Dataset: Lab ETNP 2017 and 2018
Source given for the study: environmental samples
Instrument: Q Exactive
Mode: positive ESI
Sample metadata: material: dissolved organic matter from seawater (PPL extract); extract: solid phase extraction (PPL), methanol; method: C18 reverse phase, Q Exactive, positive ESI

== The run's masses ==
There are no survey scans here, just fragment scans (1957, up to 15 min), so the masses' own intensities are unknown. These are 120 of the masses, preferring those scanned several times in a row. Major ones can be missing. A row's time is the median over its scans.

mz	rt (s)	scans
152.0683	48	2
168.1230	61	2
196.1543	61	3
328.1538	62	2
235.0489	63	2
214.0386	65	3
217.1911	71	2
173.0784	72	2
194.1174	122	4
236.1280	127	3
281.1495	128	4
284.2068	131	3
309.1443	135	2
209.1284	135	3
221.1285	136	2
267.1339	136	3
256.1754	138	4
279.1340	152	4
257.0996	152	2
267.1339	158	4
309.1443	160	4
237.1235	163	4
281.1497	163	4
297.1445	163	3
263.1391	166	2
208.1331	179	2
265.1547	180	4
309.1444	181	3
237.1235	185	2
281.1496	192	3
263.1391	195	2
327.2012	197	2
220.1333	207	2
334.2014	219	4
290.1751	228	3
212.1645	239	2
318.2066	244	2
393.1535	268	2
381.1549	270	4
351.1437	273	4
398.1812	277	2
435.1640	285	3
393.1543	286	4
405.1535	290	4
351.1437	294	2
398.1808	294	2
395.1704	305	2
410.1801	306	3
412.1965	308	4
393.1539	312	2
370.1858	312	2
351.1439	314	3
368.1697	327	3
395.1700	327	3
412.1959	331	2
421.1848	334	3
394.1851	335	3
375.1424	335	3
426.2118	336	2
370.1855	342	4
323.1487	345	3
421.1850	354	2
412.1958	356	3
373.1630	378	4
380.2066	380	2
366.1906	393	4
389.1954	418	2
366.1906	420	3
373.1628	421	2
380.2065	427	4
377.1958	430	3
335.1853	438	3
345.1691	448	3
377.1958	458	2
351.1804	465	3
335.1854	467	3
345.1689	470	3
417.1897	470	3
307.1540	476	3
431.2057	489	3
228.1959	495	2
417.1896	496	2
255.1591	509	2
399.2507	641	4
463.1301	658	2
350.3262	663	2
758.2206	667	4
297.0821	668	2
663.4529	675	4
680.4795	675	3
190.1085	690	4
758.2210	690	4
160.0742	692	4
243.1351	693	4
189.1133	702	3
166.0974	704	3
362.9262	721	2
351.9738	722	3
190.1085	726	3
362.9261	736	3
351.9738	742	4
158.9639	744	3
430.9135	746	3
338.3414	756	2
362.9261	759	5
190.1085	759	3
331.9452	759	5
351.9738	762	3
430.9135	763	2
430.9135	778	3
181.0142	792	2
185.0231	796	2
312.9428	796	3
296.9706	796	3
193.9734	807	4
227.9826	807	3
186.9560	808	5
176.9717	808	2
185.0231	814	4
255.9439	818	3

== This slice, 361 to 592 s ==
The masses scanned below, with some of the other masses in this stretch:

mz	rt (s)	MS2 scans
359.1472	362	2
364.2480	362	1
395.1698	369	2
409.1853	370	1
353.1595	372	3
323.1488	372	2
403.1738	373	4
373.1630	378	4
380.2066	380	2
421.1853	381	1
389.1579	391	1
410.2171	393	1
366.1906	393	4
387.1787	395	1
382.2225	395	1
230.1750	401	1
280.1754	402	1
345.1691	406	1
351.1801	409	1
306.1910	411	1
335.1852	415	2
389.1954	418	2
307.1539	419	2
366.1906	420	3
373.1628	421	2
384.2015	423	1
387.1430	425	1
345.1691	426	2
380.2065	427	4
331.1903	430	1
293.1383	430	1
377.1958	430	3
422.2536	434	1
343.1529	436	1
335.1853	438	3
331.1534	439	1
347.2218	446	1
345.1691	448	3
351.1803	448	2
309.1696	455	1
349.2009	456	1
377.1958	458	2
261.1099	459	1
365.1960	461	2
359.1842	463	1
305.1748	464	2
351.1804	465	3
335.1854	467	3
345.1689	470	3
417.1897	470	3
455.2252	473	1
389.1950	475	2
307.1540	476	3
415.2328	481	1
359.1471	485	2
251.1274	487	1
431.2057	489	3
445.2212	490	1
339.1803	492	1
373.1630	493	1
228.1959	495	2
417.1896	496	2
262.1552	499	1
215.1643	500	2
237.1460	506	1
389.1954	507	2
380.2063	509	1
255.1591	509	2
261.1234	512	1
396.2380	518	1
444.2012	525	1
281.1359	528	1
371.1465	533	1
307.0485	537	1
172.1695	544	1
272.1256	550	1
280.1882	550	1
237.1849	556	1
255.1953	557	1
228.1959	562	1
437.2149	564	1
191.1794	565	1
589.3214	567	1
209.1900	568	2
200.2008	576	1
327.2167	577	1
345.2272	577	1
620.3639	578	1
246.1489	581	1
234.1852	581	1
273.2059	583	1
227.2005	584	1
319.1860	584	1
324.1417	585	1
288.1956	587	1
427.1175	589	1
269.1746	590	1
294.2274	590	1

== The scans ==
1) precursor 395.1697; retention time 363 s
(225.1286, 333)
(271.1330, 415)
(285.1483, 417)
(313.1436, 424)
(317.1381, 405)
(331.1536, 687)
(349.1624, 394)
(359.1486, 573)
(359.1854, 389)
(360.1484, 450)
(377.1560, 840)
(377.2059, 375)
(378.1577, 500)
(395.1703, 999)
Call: Likely formula C20H26O8 ([M+H]+, ion C20H27O8+). Estimated probability 0.93.
Peak formulas, by exact mass:
- 395.1703 = precursor
- 359.1486 = C20H23O6+ (2 H2O lost)
- 331.1536 = C19H23O5+ (CH2O2 + H2O lost)
- 317.1381 = C18H21O5+ (C2H6O3 lost)
- 313.1436 = C19H21O4+
- 285.1483 = C18H21O3+
- 271.1330 = C17H19O3+

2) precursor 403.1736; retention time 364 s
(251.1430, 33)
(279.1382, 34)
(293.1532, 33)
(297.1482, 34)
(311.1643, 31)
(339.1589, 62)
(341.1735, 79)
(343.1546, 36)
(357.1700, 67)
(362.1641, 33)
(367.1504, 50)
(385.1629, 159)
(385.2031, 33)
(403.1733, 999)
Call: Tentative composition C20H28NaO7+. A better scan would help confirm this. Estimated probability 0.80.
Peak formulas, by exact mass:
- 403.1733 = precursor
- 385.1629 = C20H26NaO6+ (H2O lost)
- 343.1546 = C20H23O5+
- 341.1735 = C19H26NaO4+ (CH2O3 lost)
- 311.1643 = C20H23O3+
- 297.1482 = C19H21O3+
- 279.1382 = C19H19O2+
- 251.1430 = C18H19O+

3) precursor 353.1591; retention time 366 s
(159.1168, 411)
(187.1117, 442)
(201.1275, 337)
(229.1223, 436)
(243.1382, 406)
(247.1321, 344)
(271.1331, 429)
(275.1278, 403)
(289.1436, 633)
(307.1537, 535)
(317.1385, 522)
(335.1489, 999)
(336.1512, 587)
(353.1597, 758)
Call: Likely formula C18H24O7 ([M+H]+, ion C18H25O7+). Estimated probability 0.88.
Peak formulas, by exact mass:
- 353.1597 = precursor
- 335.1489 = C18H23O6+ (H2O lost)
- 317.1385 = C18H21O5+ (2 H2O lost)
- 307.1537 = C17H23O5+ (CH2O2 lost)
- 289.1436 = C17H21O4+ (CH2O2 + H2O lost)
- 275.1278 = C16H19O4+ (C2H6O3 lost)
- 271.1331 = C17H19O3+
- 247.1321 = C15H19O3+
- 243.1382 = C16H19O2+
- 229.1223 = C15H17O2+
- 201.1275 = C14H17O+
- 187.1117 = C13H15O+
- 159.1168 = C12H15+

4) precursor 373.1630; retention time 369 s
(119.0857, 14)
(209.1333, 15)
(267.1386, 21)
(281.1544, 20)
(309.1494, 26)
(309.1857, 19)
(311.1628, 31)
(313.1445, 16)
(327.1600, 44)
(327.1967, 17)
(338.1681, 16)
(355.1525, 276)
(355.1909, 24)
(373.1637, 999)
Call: Tentative composition C19H26NaO6+. A better scan would help confirm this. Estimated probability 0.77.
Peak formulas, by exact mass:
- 373.1637 = precursor
- 355.1525 = C19H24NaO5+ (H2O lost)
- 313.1445 = C19H21O4+
- 311.1628 = C18H24NaO3+ (CH2O3 lost)
- 281.1544 = C19H21O2+
- 267.1386 = C18H19O2+
- 209.1333 = C16H17+
- 119.0857 = C9H11+

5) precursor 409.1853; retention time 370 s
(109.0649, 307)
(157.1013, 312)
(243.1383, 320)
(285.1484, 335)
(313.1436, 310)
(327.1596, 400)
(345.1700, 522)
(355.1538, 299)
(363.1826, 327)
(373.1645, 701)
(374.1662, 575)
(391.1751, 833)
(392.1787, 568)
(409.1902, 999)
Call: Mass differences fit H2O to 391.1751, 2 H2O to 373.1645, 3 H2O to 355.1538, CH2O2 + H2O to 345.1700. Fragments with one fitting formula: 157.1013 C12H13+, 109.0649 C7H9O+.

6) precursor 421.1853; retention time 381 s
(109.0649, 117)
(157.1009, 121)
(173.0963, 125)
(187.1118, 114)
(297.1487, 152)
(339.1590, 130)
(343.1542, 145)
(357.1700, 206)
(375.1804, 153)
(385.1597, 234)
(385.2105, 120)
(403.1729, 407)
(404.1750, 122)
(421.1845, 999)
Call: Likely formula C22H28O8 ([M+H]+, ion C22H29O8+). Estimated probability 0.85.
Peak formulas, by exact mass:
- 421.1845 = precursor
- 375.1804 = C21H27O6+ (CH2O2 lost)
- 357.1700 = C21H25O5+ (CH2O2 + H2O lost)
- 343.1542 = C20H23O5+ (C2H6O3 lost)
- 339.1590 = C21H23O4+
- 297.1487 = C19H21O3+
- 187.1118 = C13H15O+
- 173.0963 = C12H13O+
- 157.1009 = C12H13+
- 109.0649 = C7H9O+
Structure candidates for C22H28O8 [M+H]+, most likely first:
- CC1CC12C(=O)C1=C(C(=O)C2O)C2(C)CCCC(C)(CC(=O)O)C2C(O)C1OC=O (10%)
- other (90%)

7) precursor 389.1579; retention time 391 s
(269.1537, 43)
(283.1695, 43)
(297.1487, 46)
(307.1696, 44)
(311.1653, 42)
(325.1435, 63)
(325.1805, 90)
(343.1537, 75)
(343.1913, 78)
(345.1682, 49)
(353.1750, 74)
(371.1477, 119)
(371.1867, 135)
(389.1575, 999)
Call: Tentative composition C19H26NaO7+. Estimated probability 0.74.
Peak formulas, by exact mass:
- 389.1575 = precursor
- 371.1477 = C19H24NaO6+ (H2O lost)
- 345.1682 = C18H26NaO5+ (CO2 lost)
- 297.1487 = C19H21O3+
- 269.1537 = C18H21O2+

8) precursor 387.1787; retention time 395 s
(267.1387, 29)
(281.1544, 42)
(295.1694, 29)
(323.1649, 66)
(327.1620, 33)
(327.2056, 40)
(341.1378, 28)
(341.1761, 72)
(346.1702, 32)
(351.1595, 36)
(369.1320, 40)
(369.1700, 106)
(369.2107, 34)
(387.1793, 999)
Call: Tentative composition C22H27O6+. A better scan would help confirm this. Estimated probability 0.88.
Peak formulas, by exact mass:
- 387.1793 = precursor
- 369.1700 = C22H25O5+ (H2O lost)
- 351.1595 = C22H23O4+ (2 H2O lost)
- 341.1761 = C21H25O4+ (CH2O2 lost)
- 341.1378 = C20H21O5+ (C2H6O lost)
- 323.1649 = C21H23O3+ (CH2O2 + H2O lost)
- 295.1694 = C20H23O2+ (C2H4O4 lost)
- 281.1544 = C19H21O2+
- 267.1387 = C18H19O2+

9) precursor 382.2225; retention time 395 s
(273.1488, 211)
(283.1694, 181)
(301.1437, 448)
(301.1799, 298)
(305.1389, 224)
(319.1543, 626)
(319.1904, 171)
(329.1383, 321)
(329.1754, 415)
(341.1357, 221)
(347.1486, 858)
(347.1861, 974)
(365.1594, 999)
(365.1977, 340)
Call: Likely formula C20H28O6 ([M+NH4]+, ion C20H32NO6+). Estimated probability 0.97.
Peak formulas, by exact mass:
- 347.1861 = C20H27O5+ (H2O + NH3 lost)
- 329.1754 = C20H25O4+ (2 H2O + NH3 lost)
- 319.1904 = C19H27O4+ (CH5NO2 lost)
- 319.1543 = C18H23O5+
- 305.1389 = C17H21O5+
- 301.1799 = C19H25O3+
- 301.1437 = C18H21O4+
- 283.1694 = C19H23O2+
- 273.1488 = C17H21O3+

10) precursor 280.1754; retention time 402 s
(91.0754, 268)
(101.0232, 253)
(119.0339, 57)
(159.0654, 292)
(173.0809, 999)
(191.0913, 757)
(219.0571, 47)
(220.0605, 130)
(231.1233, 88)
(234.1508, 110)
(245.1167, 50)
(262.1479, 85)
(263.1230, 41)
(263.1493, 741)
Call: Likely formula C12H22O6 ([M+NH4]+, ion C12H26NO6+). Estimated probability 0.99.
Peak formulas, by exact mass:
- 263.1493 = C12H23O6+ (NH3 lost)
- 231.1233 = C11H19O5+
- 191.0913 = C8H15O5+ (C4H11NO lost)
- 119.0339 = C4H7O4+
- 101.0232 = C4H5O3+
- 91.0754 = C4H11O2+
Structure candidates for C12H22O6 [M+NH4]+, most likely first:
- bis(2-methoxypropyl) butanedioate, COC(C)COC(=O)CCC(=O)OCC(C)OC (15%)
- bis(3-methoxypropyl) butanedioate, COCCCOC(=O)CCC(=O)OCCCOC (in silico) (13%)
- bis(2-methoxypropyl) 2-methylpropanedioate, COC(C)COC(=O)C(C)C(=O)OCC(C)OC (3%)
- bis(1-methoxypropan-2-yl) butanedioate, COCC(C)OC(=O)CCC(=O)OC(C)COC (in silico) (3%)
- other (66%)

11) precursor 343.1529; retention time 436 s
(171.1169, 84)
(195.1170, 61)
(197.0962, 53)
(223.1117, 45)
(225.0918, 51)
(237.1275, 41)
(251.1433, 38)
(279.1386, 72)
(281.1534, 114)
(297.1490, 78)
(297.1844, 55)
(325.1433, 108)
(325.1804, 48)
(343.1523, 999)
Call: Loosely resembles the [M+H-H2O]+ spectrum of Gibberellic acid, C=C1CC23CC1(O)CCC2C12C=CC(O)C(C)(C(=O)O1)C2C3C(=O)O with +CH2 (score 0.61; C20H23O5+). Ranked ion formulas (unconfirmed): C20H23O5+, score 0.85. If C20H23O5+: fragments: 325.1433 C20H21O4+, 297.1490 C19H21O3+, 281.1534 C19H21O2+, 279.1386 C19H19O2+, 251.1433 C18H19O+, 237.1275 C17H17O+, 225.0918 C15H13O2+, 223.1117 C16H15O+, 197.0962 C14H13O+, 195.1170 C15H15+, 171.1169 C13H15+. Mass differences fit H2O to 325.1433, C6H10O4 to 197.0962.

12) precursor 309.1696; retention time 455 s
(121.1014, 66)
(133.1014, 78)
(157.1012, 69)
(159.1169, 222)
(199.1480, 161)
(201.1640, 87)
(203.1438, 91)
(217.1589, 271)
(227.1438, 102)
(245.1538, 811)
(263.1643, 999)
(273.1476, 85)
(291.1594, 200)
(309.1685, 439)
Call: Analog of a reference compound (CC1C(=O)OC2C1CCC1(C)C(=O)C(=O)C(O)C(C)C21); mass difference +28.0313, +C2H4. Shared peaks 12, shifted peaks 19. Ion C17H25O5+, neutral C17H24O5. The scaffold is a hypothesis.
Peak formulas, by exact mass:
- 309.1685 = precursor
- 291.1594 = C17H23O4+ (H2O lost)
- 273.1476 = C17H21O3+ (2 H2O lost)
- 263.1643 = C16H23O3+ (CH2O2 lost)
- 245.1538 = C16H21O2+ (CH2O2 + H2O lost)
- 227.1438 = C16H19O+
- 217.1589 = C15H21O+ (C2H4O4 lost)
- 203.1438 = C14H19O+
- 199.1480 = C15H19+
- 159.1169 = C12H15+
- 157.1012 = C12H13+
- 133.1014 = C10H13+
- 121.1014 = C9H13+

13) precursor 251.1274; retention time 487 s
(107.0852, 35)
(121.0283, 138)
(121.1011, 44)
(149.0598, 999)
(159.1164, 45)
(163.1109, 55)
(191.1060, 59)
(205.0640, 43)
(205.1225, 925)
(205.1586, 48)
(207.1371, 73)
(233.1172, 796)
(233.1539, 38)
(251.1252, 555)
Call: Level 3: related to the [M+H]+ ion of Terrecyclic Acid, C=C1C(=O)CC2C3CCC(C(=O)O)C12CC3(C)C, with +O -CH2 (+1.9793 Da). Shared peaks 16, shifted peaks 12. So [M+H]+ of C14H18O4. Treat the relationship as a lead only.
Peak formulas, by exact mass:
- 251.1252 = precursor
- 233.1172 = C14H17O3+ (H2O lost)
- 207.1371 = C13H19O2+ (CO2 lost)
- 205.1225 = C13H17O2+ (CH2O2 lost)
- 191.1060 = C12H15O2+ (C2H4O2 lost)
- 163.1109 = C11H15O+ (C3H4O3 lost)
- 159.1164 = C12H15+ (C2H4O4 lost)
- 149.0598 = C9H9O2+
- 121.1011 = C9H13+
- 107.0852 = C8H11+

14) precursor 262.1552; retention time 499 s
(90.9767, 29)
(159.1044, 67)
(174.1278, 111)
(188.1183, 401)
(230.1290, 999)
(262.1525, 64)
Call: The ion is best explained as C14H20N3O2+.
Peak formulas, by exact mass:
- 262.1525 = precursor
- 230.1290 = C13H16N3O+ (CH4O lost)
- 188.1183 = C11H14N3+ (C3H6O2 lost)
- 174.1278 = C12H16N+ (C2H4N2O2 lost)

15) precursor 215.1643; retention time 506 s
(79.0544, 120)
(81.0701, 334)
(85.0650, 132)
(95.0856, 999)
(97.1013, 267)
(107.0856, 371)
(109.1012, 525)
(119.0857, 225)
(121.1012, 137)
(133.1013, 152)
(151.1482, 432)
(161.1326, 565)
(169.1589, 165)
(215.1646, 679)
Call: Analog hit: Brassylic acid | O=C(O)CCCCCCCCCCCC(=O)O | [M+H-H2O]+ | delta -12.0000 | -C. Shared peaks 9, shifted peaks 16. That gives C12H23O3+. The formula is firmer than the structure.
Peak formulas, by exact mass:
- 215.1646 = precursor
- 169.1589 = C11H21O+ (CH2O2 lost)
- 161.1326 = C12H17+ (3 H2O lost)
- 151.1482 = C11H19+ (CH2O2 + H2O lost)
- 133.1013 = C10H13+
- 121.1012 = C9H13+
- 119.0857 = C9H11+
- 109.1012 = C8H13+
- 107.0856 = C8H11+
- 97.1013 = C7H13+
- 95.0856 = C7H11+
- 85.0650 = C5H9O+
- 81.0701 = C6H9+
- 79.0544 = C6H7+

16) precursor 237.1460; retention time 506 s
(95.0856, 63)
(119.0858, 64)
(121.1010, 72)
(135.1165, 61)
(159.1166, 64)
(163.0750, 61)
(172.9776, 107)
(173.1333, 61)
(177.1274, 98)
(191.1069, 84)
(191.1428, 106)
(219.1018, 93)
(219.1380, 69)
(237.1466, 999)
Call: Composition C12H22NaO3+; not identified further. This ion alone may not settle the call.

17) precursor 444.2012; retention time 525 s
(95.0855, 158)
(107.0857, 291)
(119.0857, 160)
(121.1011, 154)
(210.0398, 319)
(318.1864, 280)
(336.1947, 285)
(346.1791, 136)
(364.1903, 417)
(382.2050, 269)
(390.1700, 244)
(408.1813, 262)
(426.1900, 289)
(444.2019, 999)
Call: Likely formula C24H29NO7 ([M+H]+, ion C24H30NO7+). Estimated probability 0.83.
Peak formulas, by exact mass:
- 444.2019 = precursor
- 426.1900 = C24H28NO6+ (H2O lost)
- 408.1813 = C24H26NO5+ (2 H2O lost)
- 390.1700 = C24H24NO4+ (3 H2O lost)
- 364.1903 = C23H26NO3+ (CH4O4 lost)
- 346.1791 = C23H24NO2+
- 336.1947 = C22H26NO2+
- 318.1864 = C22H24NO+
- 210.0398 = C9H8NO5+
- 121.1011 = C9H13+
- 119.0857 = C9H11+
- 107.0857 = C8H11+
- 95.0855 = C7H11+
Structure candidates for C24H29NO7 [M+H]+, most likely first:
- Didymellamide A, CC1CCC2C(C=CC(C)C2C(=O)c2c(O)c(C3(O)CCC(=O)C4OC43)cn(O)c2=O)C1 (13%)
- other (87%)

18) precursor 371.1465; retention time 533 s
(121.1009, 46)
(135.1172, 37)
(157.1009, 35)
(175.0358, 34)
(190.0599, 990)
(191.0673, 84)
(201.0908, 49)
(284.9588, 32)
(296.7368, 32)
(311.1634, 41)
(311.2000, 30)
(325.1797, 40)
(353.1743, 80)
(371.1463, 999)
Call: Likely formula C19H24O6 ([M+Na]+, ion C19H24NaO6+). Estimated probability 0.93.
Peak formulas, by exact mass:
- 371.1463 = precursor
- 201.0908 = C13H13O2+
- 191.0673 = C9H12NaO3+
- 190.0599 = C9H11NaO3+•
- 121.1009 = C9H13+

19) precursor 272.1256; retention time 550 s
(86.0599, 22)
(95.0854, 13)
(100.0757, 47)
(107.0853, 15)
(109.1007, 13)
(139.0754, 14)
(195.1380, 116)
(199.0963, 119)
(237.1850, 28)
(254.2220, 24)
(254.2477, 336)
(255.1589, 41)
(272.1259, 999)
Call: Composition C14H19NNaO3+; not identified further. This ion alone may not settle the call.

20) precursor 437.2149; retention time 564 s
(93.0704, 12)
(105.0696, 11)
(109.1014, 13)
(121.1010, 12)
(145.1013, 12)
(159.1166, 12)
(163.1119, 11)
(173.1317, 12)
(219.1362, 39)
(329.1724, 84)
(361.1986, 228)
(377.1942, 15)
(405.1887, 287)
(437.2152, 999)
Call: Likely formula C21H34O8 ([M+Na]+, ion C21H34NaO8+). Estimated probability 0.95.
Peak formulas, by exact mass:
- 437.2152 = precursor
- 405.1887 = C20H30NaO7+ (CH4O lost)
- 377.1942 = C19H30NaO6+ (C2H4O2 lost)
- 361.1986 = C19H30NaO5+ (C2H4O3 lost)
- 329.1724 = C18H26NaO4+
- 219.1362 = C12H20NaO2+
- 173.1317 = C13H17+
- 159.1166 = C12H15+
- 145.1013 = C11H13+
- 121.1010 = C9H13+
- 109.1014 = C8H13+
- 93.0704 = C7H9+

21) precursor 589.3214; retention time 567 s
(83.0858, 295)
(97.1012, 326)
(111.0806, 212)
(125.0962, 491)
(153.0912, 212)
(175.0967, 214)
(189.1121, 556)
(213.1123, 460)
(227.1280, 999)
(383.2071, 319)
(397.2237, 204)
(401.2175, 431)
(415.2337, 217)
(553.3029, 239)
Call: Tentative composition C29H49O12+.
Peak formulas, by exact mass:
- 553.3029 = C29H45O10+ (2 H2O lost)
- 415.2337 = C21H35O8+
- 401.2175 = C20H33O8+
- 397.2237 = C21H33O7+
- 383.2071 = C20H31O7+
- 227.1280 = C12H19O4+
- 213.1123 = C11H17O4+
- 189.1121 = C9H17O4+
- 175.0967 = C8H15O4+
- 153.0912 = C9H13O2+
- 125.0962 = C8H13O+
- 111.0806 = C7H11O+
- 97.1012 = C7H13+
- 83.0858 = C6H11+

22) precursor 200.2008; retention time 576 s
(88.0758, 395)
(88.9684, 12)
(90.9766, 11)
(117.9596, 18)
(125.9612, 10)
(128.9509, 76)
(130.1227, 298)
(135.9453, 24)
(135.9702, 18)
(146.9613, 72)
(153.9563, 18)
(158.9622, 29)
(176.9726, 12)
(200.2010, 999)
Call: Likely formula C12H25NO ([M+H]+, ion C12H26NO+). Estimated probability 0.97.
Peak formulas, by exact mass:
- 200.2010 = precursor
- 130.1227 = C7H16NO+ (C5H10 lost)
- 88.0758 = C4H10NO+

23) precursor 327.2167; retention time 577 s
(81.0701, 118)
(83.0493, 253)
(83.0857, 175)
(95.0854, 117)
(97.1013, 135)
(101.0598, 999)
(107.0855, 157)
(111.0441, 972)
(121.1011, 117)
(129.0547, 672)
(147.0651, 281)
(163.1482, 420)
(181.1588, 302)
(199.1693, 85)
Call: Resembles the [M+H-H2O]+ spectrum of 3-hydroxylauroyl glutamic acid (CCCCCCCCCC(O)CC(=O)NC(CCC(=O)O)C(=O)O, m/z 328.2118); the precursor differs by +CH -N. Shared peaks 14, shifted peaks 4. That gives C18H31O5+. The formula is firmer than the structure.
Peak formulas, by exact mass:
- 181.1588 = C12H21O+
- 163.1482 = C12H19+
- 147.0651 = C6H11O4+
- 129.0547 = C6H9O3+
- 121.1011 = C9H13+
- 107.0855 = C8H11+
- 101.0598 = C5H9O2+
- 97.1013 = C7H13+
- 95.0854 = C7H11+
- 83.0857 = C6H11+
- 83.0493 = C5H7O+
- 81.0701 = C6H9+

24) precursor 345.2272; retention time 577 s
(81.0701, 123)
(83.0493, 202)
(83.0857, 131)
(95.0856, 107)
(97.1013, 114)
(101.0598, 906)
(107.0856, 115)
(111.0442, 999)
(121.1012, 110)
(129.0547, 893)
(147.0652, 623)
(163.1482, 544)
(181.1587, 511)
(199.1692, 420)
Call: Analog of 3-hydroxylauroyl glutamic acid (CCCCCCCCCC(O)CC(=O)NC(CCC(=O)O)C(=O)O); mass difference -0.9952, +CH -N. (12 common, 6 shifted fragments) So [M+H]+ of C18H32O6. The link is tentative.
Peak formulas, by exact mass:
- 181.1587 = C12H21O+
- 163.1482 = C12H19+
- 147.0652 = C6H11O4+
- 129.0547 = C6H9O3+
- 121.1012 = C9H13+
- 107.0856 = C8H11+
- 101.0598 = C5H9O2+
- 97.1013 = C7H13+
- 95.0856 = C7H11+
- 83.0857 = C6H11+
- 83.0493 = C5H7O+
- 81.0701 = C6H9+

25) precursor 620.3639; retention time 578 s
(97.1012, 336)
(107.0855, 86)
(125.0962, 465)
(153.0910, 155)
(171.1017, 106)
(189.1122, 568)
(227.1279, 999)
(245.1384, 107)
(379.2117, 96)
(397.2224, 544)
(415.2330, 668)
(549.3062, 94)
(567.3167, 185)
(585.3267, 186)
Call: Tentative composition C30H54NO12+.
Peak formulas, by exact mass:
- 585.3267 = C30H49O11+ (H2O + NH3 lost)
- 567.3167 = C30H47O10+ (2 H2O + NH3 lost)
- 549.3062 = C30H45O9+
- 415.2330 = C21H35O8+
- 397.2224 = C21H33O7+
- 245.1384 = C12H21O5+
- 227.1279 = C12H19O4+
- 189.1122 = C9H17O4+
- 171.1017 = C9H15O3+
- 153.0910 = C9H13O2+
- 125.0962 = C8H13O+
- 107.0855 = C8H11+
- 97.1012 = C7H13+

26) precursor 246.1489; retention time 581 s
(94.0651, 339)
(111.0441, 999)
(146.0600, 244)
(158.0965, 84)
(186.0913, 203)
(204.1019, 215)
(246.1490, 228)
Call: Likely formula C15H19NO2 ([M+H]+, ion C15H20NO2+). Estimated probability 0.82.
Peak formulas, by exact mass:
- 246.1490 = precursor
- 204.1019 = C12H14NO2+ (C3H6 lost)
- 186.0913 = C12H12NO+ (C3H8O lost)
- 158.0965 = C11H12N+ (C4H8O2 lost)
- 146.0600 = C9H8NO+
- 111.0441 = C6H7O2+
- 94.0651 = C6H8N+

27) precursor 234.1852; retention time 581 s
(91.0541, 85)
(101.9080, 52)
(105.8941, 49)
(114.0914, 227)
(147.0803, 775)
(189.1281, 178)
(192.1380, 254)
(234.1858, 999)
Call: Likely formula C15H23NO ([M+H]+, ion C15H24NO+). Estimated probability 0.96.
Peak formulas, by exact mass:
- 234.1858 = precursor
- 192.1380 = C12H18NO+ (C3H6 lost)
- 189.1281 = C13H17O+ (C2H7N lost)
- 147.0803 = C10H11O+ (C5H13N lost)
- 114.0914 = C6H12NO+
- 91.0541 = C7H7+

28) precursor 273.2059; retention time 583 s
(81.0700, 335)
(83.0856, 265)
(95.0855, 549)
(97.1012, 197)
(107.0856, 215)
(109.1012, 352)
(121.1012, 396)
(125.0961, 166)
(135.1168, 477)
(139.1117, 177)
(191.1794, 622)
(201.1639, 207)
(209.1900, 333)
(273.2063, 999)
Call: Level 3: related to the [M+H]+ ion of Brassylic acid, O=C(O)CCCCCCCCCCCC(=O)O, with +C2H4 (+28.0313 Da). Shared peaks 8, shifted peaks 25. Ion C15H29O4+, neutral C15H28O4. Most simply C2H4 more (chain two carbons longer, or two methyls), position undetermined. Treat the relationship as a lead only.
Peak formulas, by exact mass:
- 273.2063 = precursor
- 209.1900 = C14H25O+ (CH2O2 + H2O lost)
- 201.1639 = C15H21+
- 191.1794 = C14H23+
- 139.1117 = C9H15O+
- 135.1168 = C10H15+
- 125.0961 = C8H13O+
- 121.1012 = C9H13+
- 109.1012 = C8H13+
- 107.0856 = C8H11+
- 97.1012 = C7H13+
- 95.0855 = C7H11+
- 83.0856 = C6H11+
- 81.0700 = C6H9+

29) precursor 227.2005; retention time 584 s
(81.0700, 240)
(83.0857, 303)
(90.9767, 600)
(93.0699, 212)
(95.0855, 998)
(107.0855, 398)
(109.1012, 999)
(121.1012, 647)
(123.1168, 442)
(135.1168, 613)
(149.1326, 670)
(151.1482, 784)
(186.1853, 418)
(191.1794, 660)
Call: Likely formula C14H26O2 ([M+H]+, ion C14H27O2+). Estimated probability 0.94.
Peak formulas, by exact mass:
- 191.1794 = C14H23+ (2 H2O lost)
- 151.1482 = C11H19+ (C3H8O2 lost)
- 149.1326 = C11H17+
- 123.1168 = C9H15+
- 121.1012 = C9H13+
- 109.1012 = C8H13+
- 107.0855 = C8H11+
- 95.0855 = C7H11+
- 93.0699 = C7H9+
- 83.0857 = C6H11+
- 81.0700 = C6H9+

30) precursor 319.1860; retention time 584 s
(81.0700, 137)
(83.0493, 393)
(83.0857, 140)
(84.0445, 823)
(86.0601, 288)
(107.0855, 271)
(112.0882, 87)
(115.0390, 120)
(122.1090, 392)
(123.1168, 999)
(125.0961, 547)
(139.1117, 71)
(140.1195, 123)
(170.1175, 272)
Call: Likely formula C14H23NO6 ([M+NH4]+, ion C14H27N2O6+). Estimated probability 0.90. Likely class: Fatty Acyls. This ion alone may not settle the call.
Peak formulas, by exact mass:
- 170.1175 = C9H16NO2+
- 139.1117 = C9H15O+
- 125.0961 = C8H13O+
- 123.1168 = C9H15+
- 115.0390 = C5H7O3+
- 107.0855 = C8H11+
- 86.0601 = C4H8NO+
- 84.0445 = C4H6NO+
- 83.0857 = C6H11+
- 83.0493 = C5H7O+
- 81.0700 = C6H9+

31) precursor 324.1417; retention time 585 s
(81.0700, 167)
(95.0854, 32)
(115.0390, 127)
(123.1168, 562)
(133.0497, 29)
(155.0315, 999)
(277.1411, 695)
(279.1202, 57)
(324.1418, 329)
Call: Comes out with scan 30, and the two masses fit one molecule, C14H23NO6, as [M+NH4]+ there and [M+Na]+ here. The ion is then C14H23NNaO6+.
Peak formulas, by exact mass:
- 324.1418 = precursor
- 279.1202 = C13H20NaO5+ (CH3NO lost)
- 155.0315 = C5H8NaO4+
- 123.1168 = C9H15+
- 115.0390 = C5H7O3+
- 81.0700 = C6H9+

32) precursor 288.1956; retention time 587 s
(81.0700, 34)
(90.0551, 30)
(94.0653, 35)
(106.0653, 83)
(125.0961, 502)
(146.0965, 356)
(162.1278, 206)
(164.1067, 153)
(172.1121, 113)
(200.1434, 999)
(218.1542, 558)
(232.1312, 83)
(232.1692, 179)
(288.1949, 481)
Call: Composition C18H26NO2+; not identified further. Estimated probability 0.99.
Peak formulas, by exact mass:
- 288.1949 = precursor
- 232.1692 = C15H22NO+ (C3H4O lost)
- 218.1542 = C14H20NO+ (C4H6O lost)
- 200.1434 = C14H18N+ (C4H8O2 lost)
- 172.1121 = C12H14N+
- 164.1067 = C10H14NO+
- 162.1278 = C11H16N+
- 146.0965 = C10H12N+
- 125.0961 = C8H13O+
- 106.0653 = C7H8N+

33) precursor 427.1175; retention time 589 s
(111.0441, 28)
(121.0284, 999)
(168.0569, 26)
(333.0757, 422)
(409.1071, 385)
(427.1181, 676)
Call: Tentative composition C26H19O6+. Estimated probability 0.56.
Peak formulas, by exact mass:
- 427.1181 = precursor
- 409.1071 = C26H17O5+ (H2O lost)
- 333.0757 = C20H13O5+ (C6H6O lost)
- 121.0284 = C7H5O2+

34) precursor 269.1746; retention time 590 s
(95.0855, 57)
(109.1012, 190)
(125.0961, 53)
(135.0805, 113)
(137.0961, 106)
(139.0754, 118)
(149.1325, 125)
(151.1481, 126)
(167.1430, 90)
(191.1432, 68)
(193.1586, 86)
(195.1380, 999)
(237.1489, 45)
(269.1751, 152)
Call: Likely formula C15H24O4 ([M+H]+, ion C15H25O4+). Estimated probability 0.91.
Peak formulas, by exact mass:
- 269.1751 = precursor
- 237.1489 = C14H21O3+ (CH4O lost)
- 195.1380 = C12H19O2+ (C3H6O2 lost)
- 193.1586 = C13H21O+ (C2H4O3 lost)
- 191.1432 = C13H19O+ (C2H6O3 lost)
- 167.1430 = C11H19O+
- 151.1481 = C11H19+
- 149.1325 = C11H17+
- 139.0754 = C8H11O2+
- 137.0961 = C9H13O+
- 135.0805 = C9H11O+
- 125.0961 = C8H13O+
- 109.1012 = C8H13+
- 95.0855 = C7H11+

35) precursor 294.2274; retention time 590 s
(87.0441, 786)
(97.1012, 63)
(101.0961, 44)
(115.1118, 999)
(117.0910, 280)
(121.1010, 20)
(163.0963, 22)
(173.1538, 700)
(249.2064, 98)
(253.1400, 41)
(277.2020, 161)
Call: Likely formula C14H28O5 ([M+NH4]+, ion C14H32NO5+). Estimated probability 0.98.
Peak formulas, by exact mass:
- 277.2020 = C14H29O5+ (NH3 lost)
- 249.2064 = C13H29O4+ (CH3NO lost)
- 173.1538 = C10H21O2+
- 117.0910 = C6H13O2+
- 115.1118 = C7H15O+
- 101.0961 = C6H13O+
- 97.1012 = C7H13+
- 87.0441 = C4H7O2+
Structure candidates for C14H28O5 [M+NH4]+, most likely first:
- 2-[2-(2-butoxypropoxy)propoxy]propyl formate, CCCCOC(C)COC(C)COC(C)COC=O (9%)
- CCCCOCC(C)OCC(C)OCC(C)OC=O (in silico) (7%)
- CCCCOCCCOCCCOCCCOC=O (in silico) (3%)
- 2-[2-(2-butan-2-yloxypropoxy)propoxy]propyl formate, CCC(C)OC(C)COC(C)COC(C)COC=O (3%)
- other (78%)

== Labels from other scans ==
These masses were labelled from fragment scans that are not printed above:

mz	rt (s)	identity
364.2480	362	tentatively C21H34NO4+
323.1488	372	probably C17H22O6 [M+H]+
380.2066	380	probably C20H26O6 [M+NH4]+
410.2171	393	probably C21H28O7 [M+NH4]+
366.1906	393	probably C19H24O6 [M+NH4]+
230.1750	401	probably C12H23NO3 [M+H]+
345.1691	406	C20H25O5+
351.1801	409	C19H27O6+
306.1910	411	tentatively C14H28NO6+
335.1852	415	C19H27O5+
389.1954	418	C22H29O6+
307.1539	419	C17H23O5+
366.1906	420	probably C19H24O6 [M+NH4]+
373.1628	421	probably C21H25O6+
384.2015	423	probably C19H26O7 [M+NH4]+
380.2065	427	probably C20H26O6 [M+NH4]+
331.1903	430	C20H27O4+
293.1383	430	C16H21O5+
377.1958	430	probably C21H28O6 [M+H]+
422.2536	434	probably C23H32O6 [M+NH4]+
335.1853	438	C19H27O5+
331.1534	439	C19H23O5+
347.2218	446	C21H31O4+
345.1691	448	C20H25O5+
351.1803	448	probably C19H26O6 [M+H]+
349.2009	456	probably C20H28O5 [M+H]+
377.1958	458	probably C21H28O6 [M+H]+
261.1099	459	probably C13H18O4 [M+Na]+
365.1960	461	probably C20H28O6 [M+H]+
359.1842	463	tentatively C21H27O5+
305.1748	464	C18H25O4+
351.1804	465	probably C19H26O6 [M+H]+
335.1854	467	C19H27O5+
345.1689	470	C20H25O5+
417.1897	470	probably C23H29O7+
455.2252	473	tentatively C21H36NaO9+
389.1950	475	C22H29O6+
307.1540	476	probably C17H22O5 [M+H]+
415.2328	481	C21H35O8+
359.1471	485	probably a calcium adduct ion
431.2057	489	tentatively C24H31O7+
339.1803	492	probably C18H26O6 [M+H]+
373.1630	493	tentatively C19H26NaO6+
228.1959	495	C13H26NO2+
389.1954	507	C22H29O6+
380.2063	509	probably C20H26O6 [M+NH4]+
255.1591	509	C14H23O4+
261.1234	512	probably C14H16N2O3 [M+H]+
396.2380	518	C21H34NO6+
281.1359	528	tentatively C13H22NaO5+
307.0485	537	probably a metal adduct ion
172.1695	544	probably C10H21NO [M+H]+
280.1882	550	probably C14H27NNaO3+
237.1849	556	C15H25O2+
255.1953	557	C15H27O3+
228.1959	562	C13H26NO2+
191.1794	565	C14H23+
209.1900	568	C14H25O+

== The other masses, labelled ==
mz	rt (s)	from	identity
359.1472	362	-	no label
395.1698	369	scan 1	probably C20H26O8 [M+H]+
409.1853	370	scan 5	no label
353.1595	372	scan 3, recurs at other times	probably C18H24O7 [M+H]+ (perhaps background, or a peak's tail)
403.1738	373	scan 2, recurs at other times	tentatively C20H28NaO7+ (perhaps background, or a peak's tail)
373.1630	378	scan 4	tentatively C19H26NaO6+
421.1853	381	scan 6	probably C22H28O8 [M+H]+
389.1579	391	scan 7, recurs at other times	tentatively C19H26NaO7+ (perhaps background, or a peak's tail)
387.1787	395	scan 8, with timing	tentatively C22H27O6+, though it may just be [M+Na]+ of the molecule that gives 382.2225 (C20H28O6)
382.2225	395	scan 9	probably C20H28O6 [M+NH4]+
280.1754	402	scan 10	probably C12H22O6 [M+NH4]+
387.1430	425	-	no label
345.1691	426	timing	probably [M+H-H2O]+ of the molecule that gives 380.2065 (C20H26O6)
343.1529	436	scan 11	no label
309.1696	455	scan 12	C17H25O5+
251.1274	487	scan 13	probably C14H18O4 [M+H]+
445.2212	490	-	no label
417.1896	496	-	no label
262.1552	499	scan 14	C14H20N3O2+
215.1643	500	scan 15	C12H23O3+
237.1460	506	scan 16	probably C12H22NaO3+
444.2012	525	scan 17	probably C24H29NO7 [M+H]+
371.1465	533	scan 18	probably C19H24O6 [M+Na]+
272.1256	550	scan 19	probably C14H19NNaO3+
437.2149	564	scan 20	probably C21H34O8 [M+Na]+
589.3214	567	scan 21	tentatively C29H49O12+
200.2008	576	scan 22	probably C12H25NO [M+H]+
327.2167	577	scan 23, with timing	probably [M+H-H2O]+ of the molecule that gives 345.2272 (C18H32O6)
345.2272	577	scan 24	probably C18H32O6 [M+H]+
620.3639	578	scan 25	tentatively C30H54NO12+
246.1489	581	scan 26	probably C15H19NO2 [M+H]+
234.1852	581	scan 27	probably C15H23NO [M+H]+
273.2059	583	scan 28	probably C15H28O4 [M+H]+
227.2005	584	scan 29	probably C14H26O2 [M+H]+
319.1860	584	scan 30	probably C14H23NO6 [M+NH4]+
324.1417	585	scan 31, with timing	probably [M+Na]+ of the molecule that gives 319.1860 (C14H23NO6)
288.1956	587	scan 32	C18H26NO2+
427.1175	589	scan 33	tentatively C26H19O6+
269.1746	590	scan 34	probably C15H24O4 [M+H]+
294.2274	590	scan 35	probably C14H28O5 [M+NH4]+

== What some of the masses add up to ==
- At 427 s, 2 masses probably come from one molecule, C20H26O6: 380.2065 [M+NH4]+ and 345.1691 [M+H-H2O]+.
- At 577 s, 2 masses probably come from one molecule, C18H32O6: 345.2272 [M+H]+ and 327.2167 [M+H-H2O]+.
- At 584 s, 2 masses probably come from one molecule, C14H23NO6: 319.1860 [M+NH4]+ and 324.1417 [M+Na]+.